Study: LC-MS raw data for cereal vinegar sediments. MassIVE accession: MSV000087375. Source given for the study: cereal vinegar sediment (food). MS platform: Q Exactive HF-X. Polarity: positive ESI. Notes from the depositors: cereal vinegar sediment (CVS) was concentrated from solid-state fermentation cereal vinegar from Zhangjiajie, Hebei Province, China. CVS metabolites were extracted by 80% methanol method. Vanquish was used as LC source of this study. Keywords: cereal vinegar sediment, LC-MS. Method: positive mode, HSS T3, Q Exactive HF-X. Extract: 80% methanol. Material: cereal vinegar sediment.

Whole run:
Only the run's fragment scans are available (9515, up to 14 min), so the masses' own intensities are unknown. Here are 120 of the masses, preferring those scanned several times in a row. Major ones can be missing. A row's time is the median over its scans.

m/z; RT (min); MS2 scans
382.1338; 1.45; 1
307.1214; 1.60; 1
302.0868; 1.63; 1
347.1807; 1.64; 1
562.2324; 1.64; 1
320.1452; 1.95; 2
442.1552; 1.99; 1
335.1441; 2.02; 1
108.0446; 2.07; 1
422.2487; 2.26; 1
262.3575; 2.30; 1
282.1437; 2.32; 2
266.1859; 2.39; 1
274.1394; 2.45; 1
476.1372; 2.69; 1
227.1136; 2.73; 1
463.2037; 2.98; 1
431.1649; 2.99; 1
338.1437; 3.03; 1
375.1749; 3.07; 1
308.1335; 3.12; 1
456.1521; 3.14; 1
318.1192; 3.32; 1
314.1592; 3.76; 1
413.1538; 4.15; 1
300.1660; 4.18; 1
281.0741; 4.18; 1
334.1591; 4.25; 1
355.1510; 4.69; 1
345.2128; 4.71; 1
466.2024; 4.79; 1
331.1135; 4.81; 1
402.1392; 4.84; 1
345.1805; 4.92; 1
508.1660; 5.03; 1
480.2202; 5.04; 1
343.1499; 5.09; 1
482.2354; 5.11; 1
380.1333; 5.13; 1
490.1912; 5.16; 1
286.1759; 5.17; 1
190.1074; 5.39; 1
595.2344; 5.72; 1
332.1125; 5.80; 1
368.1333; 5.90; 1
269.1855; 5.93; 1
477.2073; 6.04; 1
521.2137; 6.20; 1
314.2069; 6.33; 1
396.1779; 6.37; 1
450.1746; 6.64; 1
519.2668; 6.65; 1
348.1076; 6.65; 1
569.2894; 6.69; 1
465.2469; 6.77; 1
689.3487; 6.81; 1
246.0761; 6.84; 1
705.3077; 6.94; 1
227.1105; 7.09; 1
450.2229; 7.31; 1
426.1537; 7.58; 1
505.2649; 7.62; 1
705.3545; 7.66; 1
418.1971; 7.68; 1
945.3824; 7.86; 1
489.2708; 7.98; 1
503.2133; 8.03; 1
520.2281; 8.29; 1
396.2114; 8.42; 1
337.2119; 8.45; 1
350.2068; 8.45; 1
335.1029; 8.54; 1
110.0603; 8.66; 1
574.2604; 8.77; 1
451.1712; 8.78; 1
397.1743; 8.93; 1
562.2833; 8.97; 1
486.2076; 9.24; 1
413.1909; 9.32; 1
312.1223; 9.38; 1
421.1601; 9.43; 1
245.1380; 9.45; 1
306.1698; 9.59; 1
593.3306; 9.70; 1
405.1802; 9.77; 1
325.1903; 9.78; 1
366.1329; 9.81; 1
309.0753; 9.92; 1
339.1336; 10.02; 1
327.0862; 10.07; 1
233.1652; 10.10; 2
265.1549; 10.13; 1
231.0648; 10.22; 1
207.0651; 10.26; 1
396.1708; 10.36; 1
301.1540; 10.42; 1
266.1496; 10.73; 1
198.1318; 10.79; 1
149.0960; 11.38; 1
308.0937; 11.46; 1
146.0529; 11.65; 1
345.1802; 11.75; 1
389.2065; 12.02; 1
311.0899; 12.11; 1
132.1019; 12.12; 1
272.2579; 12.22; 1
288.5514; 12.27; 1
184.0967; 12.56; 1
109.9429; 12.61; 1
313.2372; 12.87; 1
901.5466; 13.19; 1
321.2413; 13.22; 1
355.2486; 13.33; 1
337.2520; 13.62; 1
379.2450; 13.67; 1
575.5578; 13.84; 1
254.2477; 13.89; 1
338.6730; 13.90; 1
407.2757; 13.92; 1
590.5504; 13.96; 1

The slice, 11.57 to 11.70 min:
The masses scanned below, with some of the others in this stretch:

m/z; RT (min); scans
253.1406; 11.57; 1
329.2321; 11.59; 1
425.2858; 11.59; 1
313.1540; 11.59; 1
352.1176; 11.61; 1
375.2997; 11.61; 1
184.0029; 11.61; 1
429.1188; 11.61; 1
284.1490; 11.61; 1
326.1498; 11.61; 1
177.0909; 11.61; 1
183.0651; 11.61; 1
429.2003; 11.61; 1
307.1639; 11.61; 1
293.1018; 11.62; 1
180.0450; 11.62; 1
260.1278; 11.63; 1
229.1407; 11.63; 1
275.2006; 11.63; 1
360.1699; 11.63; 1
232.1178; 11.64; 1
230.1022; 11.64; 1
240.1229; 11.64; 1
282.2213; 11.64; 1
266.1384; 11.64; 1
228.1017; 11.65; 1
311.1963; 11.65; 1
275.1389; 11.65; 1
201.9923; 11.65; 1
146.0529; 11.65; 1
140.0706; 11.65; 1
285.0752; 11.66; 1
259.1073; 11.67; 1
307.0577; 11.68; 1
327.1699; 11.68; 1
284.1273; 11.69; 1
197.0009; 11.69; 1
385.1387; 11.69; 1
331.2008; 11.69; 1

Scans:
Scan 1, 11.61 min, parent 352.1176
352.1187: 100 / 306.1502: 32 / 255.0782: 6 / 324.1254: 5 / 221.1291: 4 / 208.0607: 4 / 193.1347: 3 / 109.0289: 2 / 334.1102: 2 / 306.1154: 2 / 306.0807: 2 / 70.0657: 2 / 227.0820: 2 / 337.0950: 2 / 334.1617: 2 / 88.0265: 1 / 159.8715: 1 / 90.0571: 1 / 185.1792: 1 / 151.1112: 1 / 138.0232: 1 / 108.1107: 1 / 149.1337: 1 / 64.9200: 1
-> Mass differences fit CO to 324.1254. By mass alone: 109.0289 C6H5O2+, 70.0657 C4H8N+. Formula: undetermined. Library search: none.

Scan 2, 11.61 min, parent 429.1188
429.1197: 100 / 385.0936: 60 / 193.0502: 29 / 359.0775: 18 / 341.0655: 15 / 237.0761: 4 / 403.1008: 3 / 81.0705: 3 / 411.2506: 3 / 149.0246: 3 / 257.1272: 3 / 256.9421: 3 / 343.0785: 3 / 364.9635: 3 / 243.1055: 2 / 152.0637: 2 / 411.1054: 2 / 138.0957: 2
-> Ion C22H21O9+, likely [M+H]+ of C22H20O9; structure open. Confidence 0.81. Likely class: Carboxylic acids and derivatives.
Fragment ions:
m/z 81.0705 C6H9+
m/z 149.0246 C8H5O3+
m/z 193.0502 C10H9O4+
m/z 237.0761 C12H13O5+
m/z 359.0775 C18H15O8+
m/z 385.0936 C20H17O8+
m/z 429.1197 C22H21O9+ (precursor)
Ranked candidates for C22H20O9 [M+H]+:
O=C1OCCOCCOC(=O)c2cccc(c2)C(=O)OCCOC(=O)c2cccc1c2 27%
O=C1OCCOCCOC(=O)c2ccc(cc2)C(=O)OCCOC(=O)c2ccc1cc2 27%
something else 46%

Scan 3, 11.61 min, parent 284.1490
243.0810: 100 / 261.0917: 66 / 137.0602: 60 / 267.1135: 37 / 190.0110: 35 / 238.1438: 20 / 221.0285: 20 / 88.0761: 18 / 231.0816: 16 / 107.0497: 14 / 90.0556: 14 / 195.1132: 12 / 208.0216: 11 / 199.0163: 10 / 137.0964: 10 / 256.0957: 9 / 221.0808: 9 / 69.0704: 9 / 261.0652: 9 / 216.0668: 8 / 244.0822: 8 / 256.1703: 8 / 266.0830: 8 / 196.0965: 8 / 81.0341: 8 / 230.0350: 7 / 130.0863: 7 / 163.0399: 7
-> Mass differences fit CH2O2 to 238.1438. By mass alone: 137.0964 C9H13O+, 107.0497 C7H7O+, 90.0556 C3H8NO2+, 88.0761 C4H10NO+, 81.0341 C5H5O+, 69.0704 C5H9+. Formula: undetermined. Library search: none.

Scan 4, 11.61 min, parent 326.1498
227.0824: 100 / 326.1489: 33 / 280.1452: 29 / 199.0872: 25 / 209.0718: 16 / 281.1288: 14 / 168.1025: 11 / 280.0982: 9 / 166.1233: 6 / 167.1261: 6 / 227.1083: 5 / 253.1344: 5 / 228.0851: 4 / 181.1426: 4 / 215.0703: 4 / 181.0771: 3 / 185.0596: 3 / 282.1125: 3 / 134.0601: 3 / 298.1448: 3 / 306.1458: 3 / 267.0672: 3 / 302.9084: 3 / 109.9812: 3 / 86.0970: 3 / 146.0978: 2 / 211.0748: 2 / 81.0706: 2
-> Tentatively Cc1nc(C(=O)NC(C(=O)O)C(C)C)cc2c1[nH]c1ccccc12 (C18H19N3O3, [M+H]+). Confidence 0.56.
Fragment ions:
m/z 166.1233 C10H16NO+
m/z 168.1025 C9H14NO2+
m/z 199.0872 C12H11N2O+
m/z 209.0718 C13H9N2O+
m/z 227.0824 C13H11N2O2+
m/z 227.1083 C15H15O2+
m/z 253.1344 C16H17N2O+
m/z 280.0982 C17H14NO3+
m/z 280.1452 C17H18N3O+
m/z 281.1288 C17H17N2O2+
m/z 326.1489 C18H20N3O3+ (precursor)
Ranked candidates for C18H19N3O3 [M+H]+:
Cc1nc(C(=O)NC(C(=O)O)C(C)C)cc2c1[nH]c1ccccc12 56%
something else 44%

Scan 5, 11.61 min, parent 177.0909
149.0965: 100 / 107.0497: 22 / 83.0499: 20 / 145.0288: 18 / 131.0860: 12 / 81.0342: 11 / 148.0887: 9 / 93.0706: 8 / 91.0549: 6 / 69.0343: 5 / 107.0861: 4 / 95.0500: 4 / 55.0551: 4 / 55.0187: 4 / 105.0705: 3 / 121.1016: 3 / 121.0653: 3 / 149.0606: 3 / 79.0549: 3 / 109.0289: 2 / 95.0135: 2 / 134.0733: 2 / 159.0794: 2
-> Ion formula C11H13O2+; adduct and structure open. Confidence 0.99.
Fragment ions:
m/z 69.0343 C4H5O+
m/z 81.0342 C5H5O+
m/z 83.0499 C5H7O+
m/z 91.0549 C7H7+
m/z 93.0706 C7H9+
m/z 107.0497 C7H7O+
m/z 107.0861 C8H11+
m/z 131.0860 C10H11+
m/z 149.0965 C10H13O+

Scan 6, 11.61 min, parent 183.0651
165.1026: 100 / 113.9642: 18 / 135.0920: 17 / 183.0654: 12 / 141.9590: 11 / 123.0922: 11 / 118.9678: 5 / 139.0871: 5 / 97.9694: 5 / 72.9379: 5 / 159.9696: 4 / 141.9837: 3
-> Tentative composition C9H11O4+. Another ion of the same compound would help confirm this.

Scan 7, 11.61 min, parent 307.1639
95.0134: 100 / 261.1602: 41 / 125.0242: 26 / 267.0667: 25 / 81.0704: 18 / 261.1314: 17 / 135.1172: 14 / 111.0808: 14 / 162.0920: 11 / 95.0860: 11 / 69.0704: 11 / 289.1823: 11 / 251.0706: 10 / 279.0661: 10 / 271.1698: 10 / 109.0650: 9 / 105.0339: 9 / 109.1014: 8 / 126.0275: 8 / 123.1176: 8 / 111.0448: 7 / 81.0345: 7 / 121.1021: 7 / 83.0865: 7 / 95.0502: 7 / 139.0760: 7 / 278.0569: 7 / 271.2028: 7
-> Mass differences fit CH2O2 to 261.1602. By mass alone: 135.1172 C10H15+, 125.0242 C6H5O3+, 123.1176 C9H15+, 121.1021 C9H13+, 111.0808 C7H11O+, 111.0448 C6H7O2+, 109.1014 C8H13+, 109.0650 C7H9O+, 95.0860 C7H11+, 95.0502 C6H7O+, 95.0134 C5H3O2+, 81.0704 C6H9+, 69.0704 C5H9+. Tentative formulas, best first: C16H23N2O4+, score 0.44. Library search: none.

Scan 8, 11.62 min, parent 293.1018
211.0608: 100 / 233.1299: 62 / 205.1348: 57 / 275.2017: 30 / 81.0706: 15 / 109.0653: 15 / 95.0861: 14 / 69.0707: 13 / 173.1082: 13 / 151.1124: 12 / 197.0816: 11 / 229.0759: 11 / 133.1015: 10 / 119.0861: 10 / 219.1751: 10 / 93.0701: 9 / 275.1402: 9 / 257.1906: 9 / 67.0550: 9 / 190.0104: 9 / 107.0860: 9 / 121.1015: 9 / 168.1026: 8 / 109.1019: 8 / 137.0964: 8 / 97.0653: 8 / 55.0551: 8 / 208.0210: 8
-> By mass alone: 173.1082 C11H13N2+, 151.1124 C10H15O+, 137.0964 C9H13O+, 133.1015 C10H13+, 121.1015 C9H13+, 119.0861 C9H11+, 109.1019 C8H13+, 109.0653 C7H9O+, 107.0860 C8H11+, 97.0653 C6H9O+, 95.0861 C7H11+, 93.0701 C7H9+, 81.0706 C6H9+, 69.0707 C5H9+, 67.0550 C5H7+. Formula: undetermined. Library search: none.

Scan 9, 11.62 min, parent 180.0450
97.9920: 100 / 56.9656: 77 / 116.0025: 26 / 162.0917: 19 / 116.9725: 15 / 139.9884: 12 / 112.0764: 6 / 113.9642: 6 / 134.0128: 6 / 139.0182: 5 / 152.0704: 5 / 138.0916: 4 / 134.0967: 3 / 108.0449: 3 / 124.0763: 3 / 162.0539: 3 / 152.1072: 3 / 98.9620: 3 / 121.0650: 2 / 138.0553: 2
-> Likely calcium adduct ion: CaC6H10N3O+. Confidence 0.94.

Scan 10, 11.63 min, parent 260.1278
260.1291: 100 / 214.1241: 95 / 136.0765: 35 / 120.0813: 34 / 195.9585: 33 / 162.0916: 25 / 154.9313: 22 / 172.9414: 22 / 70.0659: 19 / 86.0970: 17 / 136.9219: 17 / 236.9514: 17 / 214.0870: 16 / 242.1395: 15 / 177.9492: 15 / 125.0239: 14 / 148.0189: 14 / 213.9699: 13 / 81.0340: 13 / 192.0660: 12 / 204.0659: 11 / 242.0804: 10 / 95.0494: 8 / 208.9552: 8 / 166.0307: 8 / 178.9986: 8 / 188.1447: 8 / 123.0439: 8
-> Tentative composition C15H18NO3+. Another ion of the same compound would help confirm this. Confidence 0.56.
Fragment ions:
m/z 70.0659 C4H8N+
m/z 81.0340 C5H5O+
m/z 86.0970 C5H12N+
m/z 95.0494 C6H7O+
m/z 120.0813 C8H10N+
m/z 123.0439 C7H7O2+
m/z 125.0239 C6H5O3+
m/z 136.0765 C8H10NO+
m/z 162.0916 C10H12NO+
m/z 188.1447 C13H18N+
m/z 192.0660 C10H10NO3+
m/z 204.0659 C11H10NO3+
m/z 214.0870 C13H12NO2+
m/z 214.1241 C14H16NO+
m/z 260.1291 C15H18NO3+ (precursor)

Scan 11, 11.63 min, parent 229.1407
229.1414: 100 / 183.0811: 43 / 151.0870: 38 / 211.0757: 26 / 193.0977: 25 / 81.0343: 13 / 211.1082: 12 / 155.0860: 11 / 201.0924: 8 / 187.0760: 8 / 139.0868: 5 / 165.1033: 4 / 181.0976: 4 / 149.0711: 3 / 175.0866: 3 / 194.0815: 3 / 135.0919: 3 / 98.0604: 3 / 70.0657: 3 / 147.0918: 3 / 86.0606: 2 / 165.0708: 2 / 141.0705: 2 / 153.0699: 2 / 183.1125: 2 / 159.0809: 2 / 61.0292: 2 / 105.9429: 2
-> By mass alone: 147.0918 C9H11N2+, 135.0919 C8H11N2+. Formula: undetermined. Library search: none.

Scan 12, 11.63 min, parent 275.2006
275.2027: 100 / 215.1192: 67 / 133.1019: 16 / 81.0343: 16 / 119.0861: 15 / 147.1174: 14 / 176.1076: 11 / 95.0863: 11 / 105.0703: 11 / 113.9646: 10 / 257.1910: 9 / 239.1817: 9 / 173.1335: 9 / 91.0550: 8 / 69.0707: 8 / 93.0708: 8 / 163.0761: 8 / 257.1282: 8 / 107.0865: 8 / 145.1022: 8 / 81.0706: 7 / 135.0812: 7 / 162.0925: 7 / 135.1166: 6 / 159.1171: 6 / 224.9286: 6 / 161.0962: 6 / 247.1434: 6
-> Ion formula C18H27O2+; adduct and structure open. Confidence 0.99.
Fragment ions:
m/z 69.0707 C5H9+
m/z 81.0343 C5H5O+
m/z 81.0706 C6H9+
m/z 91.0550 C7H7+
m/z 93.0708 C7H9+
m/z 95.0863 C7H11+
m/z 105.0703 C8H9+
m/z 107.0865 C8H11+
m/z 119.0861 C9H11+
m/z 133.1019 C10H13+
m/z 135.0812 C9H11O+
m/z 135.1166 C10H15+
m/z 145.1022 C11H13+
m/z 147.1174 C11H15+
m/z 159.1171 C12H15+
m/z 161.0962 C11H13O+
m/z 163.0761 C10H11O2+
m/z 173.1335 C13H17+
m/z 257.1910 C18H25O+
m/z 275.2027 C18H27O2+ (precursor)

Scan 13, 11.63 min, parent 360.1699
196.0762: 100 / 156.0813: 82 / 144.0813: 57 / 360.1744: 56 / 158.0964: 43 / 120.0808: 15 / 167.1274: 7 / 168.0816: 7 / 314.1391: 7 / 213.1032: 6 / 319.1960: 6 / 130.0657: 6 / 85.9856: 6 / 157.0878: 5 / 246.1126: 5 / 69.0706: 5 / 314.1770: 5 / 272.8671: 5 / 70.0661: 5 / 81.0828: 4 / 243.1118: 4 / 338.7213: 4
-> By mass alone: 156.0813 C11H10N+, 144.0813 C10H10N+, 130.0657 C9H8N+, 120.0808 C8H10N+, 69.0706 C5H9+. Formula: undetermined. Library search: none.

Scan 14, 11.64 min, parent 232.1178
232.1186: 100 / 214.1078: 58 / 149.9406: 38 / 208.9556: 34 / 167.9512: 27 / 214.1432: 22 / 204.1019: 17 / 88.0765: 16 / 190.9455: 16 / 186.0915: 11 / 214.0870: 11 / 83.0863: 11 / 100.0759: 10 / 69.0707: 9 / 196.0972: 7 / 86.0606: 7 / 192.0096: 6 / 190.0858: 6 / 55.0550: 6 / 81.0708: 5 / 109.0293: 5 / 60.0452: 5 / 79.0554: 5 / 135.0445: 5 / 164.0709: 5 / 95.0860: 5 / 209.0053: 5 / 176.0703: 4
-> Tentative composition C10H18NO5+.

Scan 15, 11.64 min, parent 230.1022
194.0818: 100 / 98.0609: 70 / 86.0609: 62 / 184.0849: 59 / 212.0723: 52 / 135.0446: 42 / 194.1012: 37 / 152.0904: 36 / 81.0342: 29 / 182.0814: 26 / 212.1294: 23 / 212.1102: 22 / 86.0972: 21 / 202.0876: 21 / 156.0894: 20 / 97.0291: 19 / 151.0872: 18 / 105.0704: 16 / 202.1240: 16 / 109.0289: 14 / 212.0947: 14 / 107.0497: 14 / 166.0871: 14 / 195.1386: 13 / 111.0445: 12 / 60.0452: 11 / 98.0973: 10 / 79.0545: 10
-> Ion formula C10H16NO5+; adduct and structure open. Confidence 0.99.
Fragment ions:
m/z 60.0452 C2H6NO+
m/z 79.0545 C6H7+
m/z 81.0342 C5H5O+
m/z 86.0609 C4H8NO+
m/z 86.0972 C5H12N+
m/z 97.0291 C5H5O2+
m/z 98.0609 C5H8NO+
m/z 98.0973 C6H12N+
m/z 105.0704 C8H9+
m/z 107.0497 C7H7O+
m/z 109.0289 C6H5O2+
m/z 111.0445 C6H7O2+
m/z 135.0446 C8H7O2+
m/z 166.0871 C9H12NO2+
m/z 182.0814 C9H12NO3+
m/z 194.0818 C10H12NO3+

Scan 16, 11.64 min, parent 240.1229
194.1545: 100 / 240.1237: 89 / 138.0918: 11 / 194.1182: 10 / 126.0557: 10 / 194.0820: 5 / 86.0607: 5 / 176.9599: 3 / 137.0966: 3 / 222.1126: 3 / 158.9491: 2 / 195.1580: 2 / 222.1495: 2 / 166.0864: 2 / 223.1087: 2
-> Tentative composition C12H18NO4+.

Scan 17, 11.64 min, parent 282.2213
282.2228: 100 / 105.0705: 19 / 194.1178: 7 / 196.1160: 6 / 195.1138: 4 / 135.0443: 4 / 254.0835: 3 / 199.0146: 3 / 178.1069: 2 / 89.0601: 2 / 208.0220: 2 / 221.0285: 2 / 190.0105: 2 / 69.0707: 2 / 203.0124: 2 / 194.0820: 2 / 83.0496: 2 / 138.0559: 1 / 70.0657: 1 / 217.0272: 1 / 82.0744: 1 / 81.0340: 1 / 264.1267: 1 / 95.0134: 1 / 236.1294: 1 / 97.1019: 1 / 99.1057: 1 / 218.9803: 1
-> By mass alone: 105.0705 C8H9+, 97.1019 C7H13+, 81.0340 C5H5O+, 70.0657 C4H8N+, 69.0707 C5H9+. Formula: undetermined. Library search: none.

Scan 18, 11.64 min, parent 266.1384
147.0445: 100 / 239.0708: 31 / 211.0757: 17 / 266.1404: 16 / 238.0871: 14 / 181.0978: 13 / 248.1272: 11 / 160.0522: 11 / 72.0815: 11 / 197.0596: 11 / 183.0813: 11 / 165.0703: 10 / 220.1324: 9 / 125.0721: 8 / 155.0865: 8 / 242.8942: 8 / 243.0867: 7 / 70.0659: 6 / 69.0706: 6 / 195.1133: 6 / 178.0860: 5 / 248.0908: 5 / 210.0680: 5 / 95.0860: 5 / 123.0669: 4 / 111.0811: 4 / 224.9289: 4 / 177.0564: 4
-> Tentative composition C14H20NO4+. Confidence 0.63.
Fragment ions:
m/z 69.0706 C5H9+
m/z 70.0659 C4H8N+
m/z 72.0815 C4H10N+
m/z 95.0860 C7H11+
m/z 111.0811 C7H11O+
m/z 147.0445 C9H7O2+
m/z 155.0865 C12H11+
m/z 160.0522 C10H8O2+•
m/z 165.0703 C13H9+
m/z 183.0813 C13H11O+
m/z 266.1404 C14H20NO4+ (precursor)

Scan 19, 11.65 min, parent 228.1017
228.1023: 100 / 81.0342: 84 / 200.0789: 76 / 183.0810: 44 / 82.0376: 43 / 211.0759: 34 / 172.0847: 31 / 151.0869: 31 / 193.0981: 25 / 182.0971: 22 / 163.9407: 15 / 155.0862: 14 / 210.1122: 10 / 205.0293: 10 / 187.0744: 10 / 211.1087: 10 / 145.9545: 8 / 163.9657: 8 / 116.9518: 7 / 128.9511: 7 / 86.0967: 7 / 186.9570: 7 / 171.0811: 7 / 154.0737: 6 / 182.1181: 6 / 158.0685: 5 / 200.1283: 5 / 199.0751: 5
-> [M+H-H2O]+ of C14H15NO3; a weak lead is 2-(furan-2-ylmethylamino)-3-phenylpropanoic acid, O=C(O)C(Cc1ccccc1)NCc1ccco1 or something close to it.

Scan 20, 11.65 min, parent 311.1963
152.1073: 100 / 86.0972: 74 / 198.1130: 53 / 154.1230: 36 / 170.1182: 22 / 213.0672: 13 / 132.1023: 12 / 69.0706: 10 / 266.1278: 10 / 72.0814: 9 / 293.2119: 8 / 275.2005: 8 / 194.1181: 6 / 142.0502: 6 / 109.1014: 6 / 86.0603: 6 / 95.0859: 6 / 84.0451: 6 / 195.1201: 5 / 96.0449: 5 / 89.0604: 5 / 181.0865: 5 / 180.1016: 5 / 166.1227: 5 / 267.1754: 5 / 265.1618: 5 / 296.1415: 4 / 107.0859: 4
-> Tentative formulas, best first: C16H27N2O4+, score 0.63. If right, neutral C16H26N2O4, [M+H]+. Assuming C16H27N2O4+: assigned product ions: 198.1130 C10H16NO3+, 194.1181 C11H16NO2+, 181.0865 C10H13O3+, 170.1182 C9H16NO2+, 166.1227 C10H16NO+, 154.1230 C9H16NO+, 152.1073 C9H14NO+, 142.0502 C6H8NO3+, 132.1023 C6H14NO2+, 109.1014 C8H13+, 107.0859 C8H11+, 96.0449 C5H6NO+, 95.0859 C7H11+, 86.0972 C5H12N+, 86.0603 C4H8NO+, 84.0451 C4H6NO+, 72.0814 C4H10N+, 69.0706 C5H9+. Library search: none.

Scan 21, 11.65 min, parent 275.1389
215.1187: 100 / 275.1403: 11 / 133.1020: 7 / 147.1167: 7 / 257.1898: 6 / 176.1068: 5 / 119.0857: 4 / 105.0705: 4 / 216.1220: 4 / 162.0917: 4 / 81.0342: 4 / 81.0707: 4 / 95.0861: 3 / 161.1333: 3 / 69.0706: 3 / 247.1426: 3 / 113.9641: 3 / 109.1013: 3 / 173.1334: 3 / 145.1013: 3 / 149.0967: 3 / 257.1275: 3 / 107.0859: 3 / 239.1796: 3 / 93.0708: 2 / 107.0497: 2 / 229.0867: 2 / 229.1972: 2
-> Tentative composition C15H19N2O3+. Confidence 0.84.
Fragment ions:
m/z 105.0705 C8H9+
m/z 119.0857 C9H11+
m/z 133.1020 C10H13+
m/z 147.1167 C11H15+
m/z 176.1068 C11H14NO+
m/z 215.1187 C13H15N2O+
m/z 275.1403 C15H19N2O3+ (precursor)

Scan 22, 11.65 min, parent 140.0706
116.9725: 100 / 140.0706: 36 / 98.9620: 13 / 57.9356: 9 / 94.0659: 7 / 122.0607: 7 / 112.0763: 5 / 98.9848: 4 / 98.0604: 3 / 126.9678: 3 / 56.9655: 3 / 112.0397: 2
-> Ion formula C7H10NO2+; adduct and structure open. Much of the strong signal is not assigned to this ion.

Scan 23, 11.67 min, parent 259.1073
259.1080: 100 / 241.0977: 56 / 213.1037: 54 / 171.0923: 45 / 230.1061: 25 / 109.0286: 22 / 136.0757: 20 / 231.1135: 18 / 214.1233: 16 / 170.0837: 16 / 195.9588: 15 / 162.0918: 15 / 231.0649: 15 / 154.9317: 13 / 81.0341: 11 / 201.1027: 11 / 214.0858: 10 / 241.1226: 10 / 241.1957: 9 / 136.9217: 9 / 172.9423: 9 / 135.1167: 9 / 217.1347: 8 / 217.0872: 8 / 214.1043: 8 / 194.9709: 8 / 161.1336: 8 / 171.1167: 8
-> Ion formula C14H15N2O3+; adduct and structure open. Confidence 0.99.
Fragment ions:
m/z 81.0341 C5H5O+
m/z 109.0286 C6H5O2+
m/z 136.0757 C8H10NO+
m/z 162.0918 C10H12NO+
m/z 170.0837 C11H10N2+•
m/z 171.0923 C11H11N2+
m/z 171.1167 C13H15+
m/z 201.1027 C12H13N2O+
m/z 213.1037 C13H13N2O+
m/z 217.0872 C13H13O3+
m/z 230.1061 C13H14N2O2+•
m/z 231.1135 C13H15N2O2+
m/z 241.0977 C14H13N2O2+
m/z 259.1080 C14H15N2O3+ (precursor)

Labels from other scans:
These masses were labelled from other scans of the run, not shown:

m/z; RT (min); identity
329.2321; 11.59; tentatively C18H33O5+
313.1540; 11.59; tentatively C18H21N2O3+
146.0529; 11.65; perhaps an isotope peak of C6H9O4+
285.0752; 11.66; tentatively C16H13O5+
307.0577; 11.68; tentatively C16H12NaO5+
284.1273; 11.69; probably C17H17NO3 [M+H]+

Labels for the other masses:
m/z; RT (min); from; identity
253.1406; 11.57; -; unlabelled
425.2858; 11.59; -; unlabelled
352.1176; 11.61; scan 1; unlabelled
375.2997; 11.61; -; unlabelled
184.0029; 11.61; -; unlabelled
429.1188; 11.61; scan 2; probably C22H20O9 [M+H]+
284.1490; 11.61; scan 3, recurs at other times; unlabelled (perhaps background, or a peak's tail)
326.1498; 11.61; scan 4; tentatively Cc1nc(C(=O)NC(C(=O)O)C(C)C)cc2c1[nH]c1ccccc12, C18H19N3O3 [M+H]+
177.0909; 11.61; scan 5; C11H13O2+
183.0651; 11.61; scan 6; tentatively C9H11O4+
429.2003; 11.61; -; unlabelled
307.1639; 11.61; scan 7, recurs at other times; unlabelled (perhaps background, or a peak's tail)
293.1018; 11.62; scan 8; unlabelled
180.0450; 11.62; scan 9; probably a calcium adduct ion
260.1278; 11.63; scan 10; tentatively C15H18NO3+
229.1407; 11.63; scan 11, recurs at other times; unlabelled (perhaps background, or a peak's tail)
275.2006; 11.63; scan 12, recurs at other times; C18H27O2+ (perhaps background, or a peak's tail)
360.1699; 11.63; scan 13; unlabelled
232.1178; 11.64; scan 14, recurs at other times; tentatively C10H18NO5+ (perhaps background, or a peak's tail)
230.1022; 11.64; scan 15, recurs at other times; C10H16NO5+ (perhaps background, or a peak's tail)
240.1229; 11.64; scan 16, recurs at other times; tentatively C12H18NO4+ (perhaps background, or a peak's tail)
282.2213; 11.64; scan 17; unlabelled
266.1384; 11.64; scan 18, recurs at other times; tentatively C14H20NO4+ (perhaps background, or a peak's tail)
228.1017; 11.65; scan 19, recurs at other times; tentatively 2-(furan-2-ylmethylamino)-3-phenylpropanoic acid or an isomer, C14H15NO3 [M+H-H2O]+ (perhaps background, or a peak's tail)
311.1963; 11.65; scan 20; unlabelled
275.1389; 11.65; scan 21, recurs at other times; tentatively C15H19N2O3+ (perhaps background, or a peak's tail)
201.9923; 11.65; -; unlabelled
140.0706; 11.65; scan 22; probably C7H10NO2+ (the spectrum may be mixed)
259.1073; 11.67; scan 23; C14H15N2O3+
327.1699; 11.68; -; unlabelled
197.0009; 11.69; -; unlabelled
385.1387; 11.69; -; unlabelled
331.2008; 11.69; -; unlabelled